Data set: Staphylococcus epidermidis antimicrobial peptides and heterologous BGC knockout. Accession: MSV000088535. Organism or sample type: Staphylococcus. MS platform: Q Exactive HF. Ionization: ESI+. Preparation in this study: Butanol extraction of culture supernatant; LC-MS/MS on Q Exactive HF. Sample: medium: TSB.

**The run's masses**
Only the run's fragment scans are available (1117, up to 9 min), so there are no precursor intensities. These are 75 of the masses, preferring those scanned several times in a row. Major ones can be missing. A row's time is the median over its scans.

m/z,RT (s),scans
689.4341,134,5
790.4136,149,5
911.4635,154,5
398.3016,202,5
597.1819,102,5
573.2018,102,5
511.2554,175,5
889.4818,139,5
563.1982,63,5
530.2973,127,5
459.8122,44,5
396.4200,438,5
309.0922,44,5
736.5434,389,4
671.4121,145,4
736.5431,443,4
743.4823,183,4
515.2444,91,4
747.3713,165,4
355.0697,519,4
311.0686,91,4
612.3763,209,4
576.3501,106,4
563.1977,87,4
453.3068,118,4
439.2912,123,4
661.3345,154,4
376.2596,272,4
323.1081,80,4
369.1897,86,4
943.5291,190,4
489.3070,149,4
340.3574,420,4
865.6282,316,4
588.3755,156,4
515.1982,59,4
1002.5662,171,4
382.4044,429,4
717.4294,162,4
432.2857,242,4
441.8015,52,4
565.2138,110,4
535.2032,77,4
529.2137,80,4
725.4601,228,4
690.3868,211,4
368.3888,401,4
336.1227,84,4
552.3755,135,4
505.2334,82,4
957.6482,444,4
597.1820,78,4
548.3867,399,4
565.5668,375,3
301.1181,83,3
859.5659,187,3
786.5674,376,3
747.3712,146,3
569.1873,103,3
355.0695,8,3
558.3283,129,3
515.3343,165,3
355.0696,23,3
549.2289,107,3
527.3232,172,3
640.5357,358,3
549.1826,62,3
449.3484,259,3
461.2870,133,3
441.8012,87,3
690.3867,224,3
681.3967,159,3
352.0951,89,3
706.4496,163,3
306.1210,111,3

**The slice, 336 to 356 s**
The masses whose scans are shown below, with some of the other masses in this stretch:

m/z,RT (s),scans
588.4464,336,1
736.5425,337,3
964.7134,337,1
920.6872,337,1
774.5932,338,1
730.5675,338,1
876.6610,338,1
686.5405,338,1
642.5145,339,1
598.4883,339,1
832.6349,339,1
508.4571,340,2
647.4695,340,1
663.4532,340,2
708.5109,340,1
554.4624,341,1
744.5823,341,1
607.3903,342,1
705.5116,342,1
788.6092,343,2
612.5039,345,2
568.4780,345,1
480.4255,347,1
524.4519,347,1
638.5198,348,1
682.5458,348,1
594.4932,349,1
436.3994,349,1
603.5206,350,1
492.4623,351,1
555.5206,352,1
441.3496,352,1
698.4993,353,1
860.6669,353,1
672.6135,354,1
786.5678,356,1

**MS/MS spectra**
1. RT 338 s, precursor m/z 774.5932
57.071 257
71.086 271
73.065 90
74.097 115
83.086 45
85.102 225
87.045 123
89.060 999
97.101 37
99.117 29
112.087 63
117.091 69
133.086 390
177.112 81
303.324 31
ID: Likely formula C39H80O13 ([M+NH4]+, ion C39H84NO13+).
Candidates for C39H80O13 [M+NH4]+, with the chance of each: 0.08 CCCCCCCCCCCCCCCOCCOCCOCCOCCOCCOCCOCCOCCOCCOCCOCCOCCO | 0.03 CCCCCCCCCCCCCOCC(C)OCC(C)OCCOCCOCCOCCOCCOCCOCCOCCOCCOCCO (in silico) | 0.03 CCCCCCCCCCCCOCC(C)OCC(C)OCC(C)OCCOCCOCCOCCOCCOCCOCCOCCOCCO (in silico) | 0.86 none of these
Assigned peaks: 57.071: C4H9+ | 71.086: C5H11+ | 73.065: C4H9O+ | 83.086: C6H11+ | 85.102: C6H13+ | 87.045: C4H7O2+ | 89.060: C4H9O2+ | 117.091: C6H13O2+ | 133.086: C6H13O3+ | 177.112: C8H17O4+

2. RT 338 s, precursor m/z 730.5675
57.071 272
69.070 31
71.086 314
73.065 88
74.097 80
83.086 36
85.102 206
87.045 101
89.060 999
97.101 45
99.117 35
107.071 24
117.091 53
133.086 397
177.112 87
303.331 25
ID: Tentatively CCCCCCCCCCCCCCCOCCOCCOCCOCCOCCOCCOCCOCCOCCOCCOCCO or a related isomer (C37H76O12, [M+NH4]+).
Assigned peaks: 57.071: C4H9+ | 71.086: C5H11+ | 73.065: C4H9O+ | 85.102: C6H13+ | 87.045: C4H7O2+ | 89.060: C4H9O2+ | 97.101: C7H13+ | 117.091: C6H13O2+ | 133.086: C6H13O3+ | 177.112: C8H17O4+

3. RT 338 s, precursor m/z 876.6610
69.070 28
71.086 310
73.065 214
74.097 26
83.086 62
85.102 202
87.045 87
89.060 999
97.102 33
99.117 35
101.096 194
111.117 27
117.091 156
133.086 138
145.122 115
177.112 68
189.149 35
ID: Tentatively CCCCCCCCCCCCCCCCOCCOCCOCCOCCOCCOCCOCCOCCOCCOCCOCCOCCOCCOCCO or a related isomer (C44H90O15, [M+NH4]+). Likely class: Organooxygen compounds.
Assigned peaks: 71.086: C5H11+ | 73.065: C4H9O+ | 83.086: C6H11+ | 85.102: C6H13+ | 87.045: C4H7O2+ | 89.060: C4H9O2+ | 101.096: C6H13O+ | 117.091: C6H13O2+ | 133.086: C6H13O3+ | 145.122: C8H17O2+ | 177.112: C8H17O4+

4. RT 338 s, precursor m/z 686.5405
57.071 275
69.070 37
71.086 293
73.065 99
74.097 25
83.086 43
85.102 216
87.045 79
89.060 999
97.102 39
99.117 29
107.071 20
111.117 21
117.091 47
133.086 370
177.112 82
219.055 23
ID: Tentatively CCCCCCCCCCCCCCCOCCOCCOCCOCCOCCOCCOCCOCCOCCOCCO or a related isomer (C35H72O11, [M+NH4]+). Likely class: Organooxygen compounds.
Candidates for C35H72O11 [M+NH4]+, with the chance of each: 0.40 CCCCCCCCCCCCCCCOCCOCCOCCOCCOCCOCCOCCOCCOCCOCCO | 0.60 none of these
Assigned peaks: 57.071: C4H9+ | 71.086: C5H11+ | 73.065: C4H9O+ | 83.086: C6H11+ | 85.102: C6H13+ | 87.045: C4H7O2+ | 89.060: C4H9O2+ | 117.091: C6H13O2+ | 133.086: C6H13O3+ | 177.112: C8H17O4+

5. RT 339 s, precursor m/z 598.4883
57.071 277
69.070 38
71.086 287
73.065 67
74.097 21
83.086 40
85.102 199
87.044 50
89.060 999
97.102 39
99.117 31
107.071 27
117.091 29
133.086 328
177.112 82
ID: Tentatively CCCCCCCCCCCCCCCOCCOCCOCCOCCOCCOCCOCCOCCO or a related isomer (C31H64O9, [M+NH4]+). Likely class: Organooxygen compounds.
Assigned peaks: 57.071: C4H9+ | 71.086: C5H11+ | 73.065: C4H9O+ | 85.102: C6H13+ | 87.044: C4H7O2+

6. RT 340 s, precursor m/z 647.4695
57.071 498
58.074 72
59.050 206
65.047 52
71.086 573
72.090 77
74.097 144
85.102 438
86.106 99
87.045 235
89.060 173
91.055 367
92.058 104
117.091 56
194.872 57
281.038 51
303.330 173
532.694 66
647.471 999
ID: Tentatively CCCCCCCCCCCCCCCOCCOCCOCCOCCOCCOCCOCCOCCOCCO or a related isomer (C33H68O10, [M+Na]+). Likely class: Organooxygen compounds. Another ion of the same compound would help confirm this.
Assigned peaks: 57.071: C4H9+ | 59.050: C3H7O+ | 71.086: C5H11+ | 85.102: C6H13+ | 87.045: C4H7O2+ | 89.060: C4H9O2+ | 91.055: C7H7+ | 117.091: C6H13O2+ | 647.471: precursor

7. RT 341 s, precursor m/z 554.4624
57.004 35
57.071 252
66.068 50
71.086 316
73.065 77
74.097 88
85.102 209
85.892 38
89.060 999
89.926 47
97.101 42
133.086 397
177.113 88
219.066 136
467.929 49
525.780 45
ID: Tentatively CCCCCCCCCCCCCCCOCCOCCOCCOCCOCCOCCOCCO or a related isomer (C29H60O8, [M+NH4]+). Likely class: Organooxygen compounds.
Assigned peaks: 57.071: C4H9+ | 71.086: C5H11+ | 73.065: C4H9O+ | 85.102: C6H13+ | 97.101: C7H13+

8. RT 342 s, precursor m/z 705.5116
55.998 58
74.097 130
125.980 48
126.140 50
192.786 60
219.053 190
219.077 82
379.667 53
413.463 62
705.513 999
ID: Best ion formula, uncertain: C36H74NaO11+. Another ion of the same compound would help confirm this.

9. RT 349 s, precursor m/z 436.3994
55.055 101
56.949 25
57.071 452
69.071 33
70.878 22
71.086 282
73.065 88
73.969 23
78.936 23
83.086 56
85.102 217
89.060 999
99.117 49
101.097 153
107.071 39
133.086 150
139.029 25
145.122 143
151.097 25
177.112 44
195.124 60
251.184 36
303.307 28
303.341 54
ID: Tentatively 1-[2-[2-[2-(2-butoxyethoxy)ethoxy]ethoxy]ethoxy]dodecane, CCCCCCCCCCCCOCCOCCOCCOCCOCCCC or a related isomer (C24H50O5, [M+NH4]+). Likely class: Organooxygen compounds.
Assigned peaks: 55.055: C4H7+ | 57.071: C4H9+ | 71.086: C5H11+ | 73.065: C4H9O+ | 83.086: C6H11+ | 85.102: C6H13+ | 99.117: C7H15+ | 101.097: C6H13O+ | 145.122: C8H17O2+ | 195.124: C8H19O5+

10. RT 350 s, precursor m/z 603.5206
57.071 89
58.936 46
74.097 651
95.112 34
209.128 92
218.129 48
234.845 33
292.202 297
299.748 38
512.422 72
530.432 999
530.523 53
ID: Small ions: 74.097 C4H12N+. Tentative formulas, best first: C36H67N4O3+, score 0.09.

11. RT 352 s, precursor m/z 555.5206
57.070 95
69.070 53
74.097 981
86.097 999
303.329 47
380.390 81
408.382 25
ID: Small ions: 86.097 C5H12N+, 74.097 C4H12N+, 69.070 C5H9+, 57.070 C4H9+. Often a marker: 86.097 (leucine or isoleucine immonium); isomers are possible. Tentative formulas, best first: C32H67N4O3+, score 0.32.

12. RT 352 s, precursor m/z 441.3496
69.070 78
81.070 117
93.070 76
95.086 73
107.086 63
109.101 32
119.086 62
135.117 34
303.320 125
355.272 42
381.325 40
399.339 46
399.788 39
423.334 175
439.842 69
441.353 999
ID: Small ions: 135.117 C10H15+, 119.086 C9H11+, 107.086 C8H11+, 95.086 C7H11+, 93.070 C7H9+, 81.070 C6H9+, 69.070 C5H9+.

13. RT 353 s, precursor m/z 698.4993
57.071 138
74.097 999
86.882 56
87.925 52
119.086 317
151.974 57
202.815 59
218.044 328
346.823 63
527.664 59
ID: Small ions: 119.086 C9H11+, 74.097 C4H12N+.

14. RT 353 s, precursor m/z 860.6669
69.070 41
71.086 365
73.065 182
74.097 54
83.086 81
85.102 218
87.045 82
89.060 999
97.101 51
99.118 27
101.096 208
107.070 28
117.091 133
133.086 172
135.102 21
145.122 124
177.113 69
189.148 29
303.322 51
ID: Likely formula C44H90O14 ([M+NH4]+, ion C44H94NO14+).
Candidates for C44H90O14 [M+NH4]+, with the chance of each: 0.51 CCCCCCCCCCCCCCCCCCOCCOCCOCCOCCOCCOCCOCCOCCOCCOCCOCCOCCOCCO | 0.49 none of these
Assigned peaks: 69.070: C5H9+ | 71.086: C5H11+ | 73.065: C4H9O+ | 83.086: C6H11+ | 85.102: C6H13+ | 87.045: C4H7O2+ | 89.060: C4H9O2+ | 97.101: C7H13+ | 101.096: C6H13O+ | 117.091: C6H13O2+ | 133.086: C6H13O3+ | 145.122: C8H17O2+ | 177.113: C8H17O4+

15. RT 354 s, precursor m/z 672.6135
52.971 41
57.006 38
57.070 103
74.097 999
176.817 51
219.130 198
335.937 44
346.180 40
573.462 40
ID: Best ion formula, uncertain: C40H82NO6+.
Assigned peaks: 57.070: C4H9+ | 74.097: C4H12N+

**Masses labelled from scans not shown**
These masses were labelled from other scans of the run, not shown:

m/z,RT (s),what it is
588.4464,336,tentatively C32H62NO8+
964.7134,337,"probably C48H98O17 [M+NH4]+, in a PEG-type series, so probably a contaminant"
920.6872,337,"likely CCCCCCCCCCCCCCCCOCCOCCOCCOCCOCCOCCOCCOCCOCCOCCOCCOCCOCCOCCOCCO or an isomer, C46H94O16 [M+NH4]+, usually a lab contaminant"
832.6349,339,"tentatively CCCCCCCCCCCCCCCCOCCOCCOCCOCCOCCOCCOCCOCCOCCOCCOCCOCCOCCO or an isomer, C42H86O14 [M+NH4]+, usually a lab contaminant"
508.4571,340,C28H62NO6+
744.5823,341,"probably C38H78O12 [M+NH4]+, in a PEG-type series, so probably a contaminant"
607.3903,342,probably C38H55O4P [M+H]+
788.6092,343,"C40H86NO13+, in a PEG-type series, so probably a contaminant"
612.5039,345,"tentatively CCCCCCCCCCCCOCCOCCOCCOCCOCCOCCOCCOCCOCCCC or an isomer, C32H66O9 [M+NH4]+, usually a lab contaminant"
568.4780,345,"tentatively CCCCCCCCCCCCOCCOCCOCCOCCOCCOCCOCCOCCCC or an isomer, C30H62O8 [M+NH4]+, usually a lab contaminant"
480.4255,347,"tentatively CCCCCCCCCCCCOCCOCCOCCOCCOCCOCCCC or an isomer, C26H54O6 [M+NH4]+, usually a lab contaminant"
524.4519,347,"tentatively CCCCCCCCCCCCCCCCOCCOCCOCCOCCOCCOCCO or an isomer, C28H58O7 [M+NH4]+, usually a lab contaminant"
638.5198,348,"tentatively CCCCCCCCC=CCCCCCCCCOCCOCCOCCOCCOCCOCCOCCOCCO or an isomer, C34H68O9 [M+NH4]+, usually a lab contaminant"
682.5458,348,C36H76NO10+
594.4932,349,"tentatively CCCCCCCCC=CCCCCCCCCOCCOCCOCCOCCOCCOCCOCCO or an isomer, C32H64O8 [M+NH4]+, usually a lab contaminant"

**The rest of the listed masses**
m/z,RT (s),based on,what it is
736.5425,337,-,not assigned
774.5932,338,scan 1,probably C39H80O13 [M+NH4]+
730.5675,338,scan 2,"tentatively CCCCCCCCCCCCCCCOCCOCCOCCOCCOCCOCCOCCOCCOCCOCCOCCO or an isomer, C37H76O12 [M+NH4]+, usually a lab contaminant"
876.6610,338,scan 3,"tentatively CCCCCCCCCCCCCCCCOCCOCCOCCOCCOCCOCCOCCOCCOCCOCCOCCOCCOCCOCCO or an isomer, C44H90O15 [M+NH4]+, usually a lab contaminant"
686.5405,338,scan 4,"tentatively CCCCCCCCCCCCCCCOCCOCCOCCOCCOCCOCCOCCOCCOCCOCCO or an isomer, C35H72O11 [M+NH4]+, usually a lab contaminant"
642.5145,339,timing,"probably [M+NH4]+ of the molecule that gives 647.4695 (tentatively CCCCCCCCCCCCCCCOCCOCCOCCOCCOCCOCCOCCOCCOCCO or an isomer), usually a lab contaminant"
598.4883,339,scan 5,"tentatively CCCCCCCCCCCCCCCOCCOCCOCCOCCOCCOCCOCCOCCO or an isomer, C31H64O9 [M+NH4]+, usually a lab contaminant"
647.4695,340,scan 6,"tentatively CCCCCCCCCCCCCCCOCCOCCOCCOCCOCCOCCOCCOCCOCCO or an isomer, C33H68O10 [M+Na]+, usually a lab contaminant"
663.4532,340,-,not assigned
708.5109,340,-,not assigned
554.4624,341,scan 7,"tentatively CCCCCCCCCCCCCCCOCCOCCOCCOCCOCCOCCOCCO or an isomer, C29H60O8 [M+NH4]+, usually a lab contaminant"
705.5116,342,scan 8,tentatively C36H74NaO11+
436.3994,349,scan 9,"tentatively 1-[2-[2-[2-(2-butoxyethoxy)ethoxy]ethoxy]ethoxy]dodecane or an isomer, C24H50O5 [M+NH4]+, usually a lab contaminant"
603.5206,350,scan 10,not assigned
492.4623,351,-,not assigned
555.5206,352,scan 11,not assigned
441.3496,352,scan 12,not assigned
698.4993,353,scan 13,not assigned
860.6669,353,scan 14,probably C44H90O14 [M+NH4]+
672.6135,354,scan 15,tentatively C40H82NO6+
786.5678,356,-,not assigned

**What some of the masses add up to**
- At 340 s, 2 masses probably come from one molecule, tentatively CCCCCCCCCCCCCCCOCCOCCOCCOCCOCCOCCOCCOCCOCCO or an isomer (C33H68O10), usually a lab contaminant: 647.4695 [M+Na]+ and 642.5145 [M+NH4]+.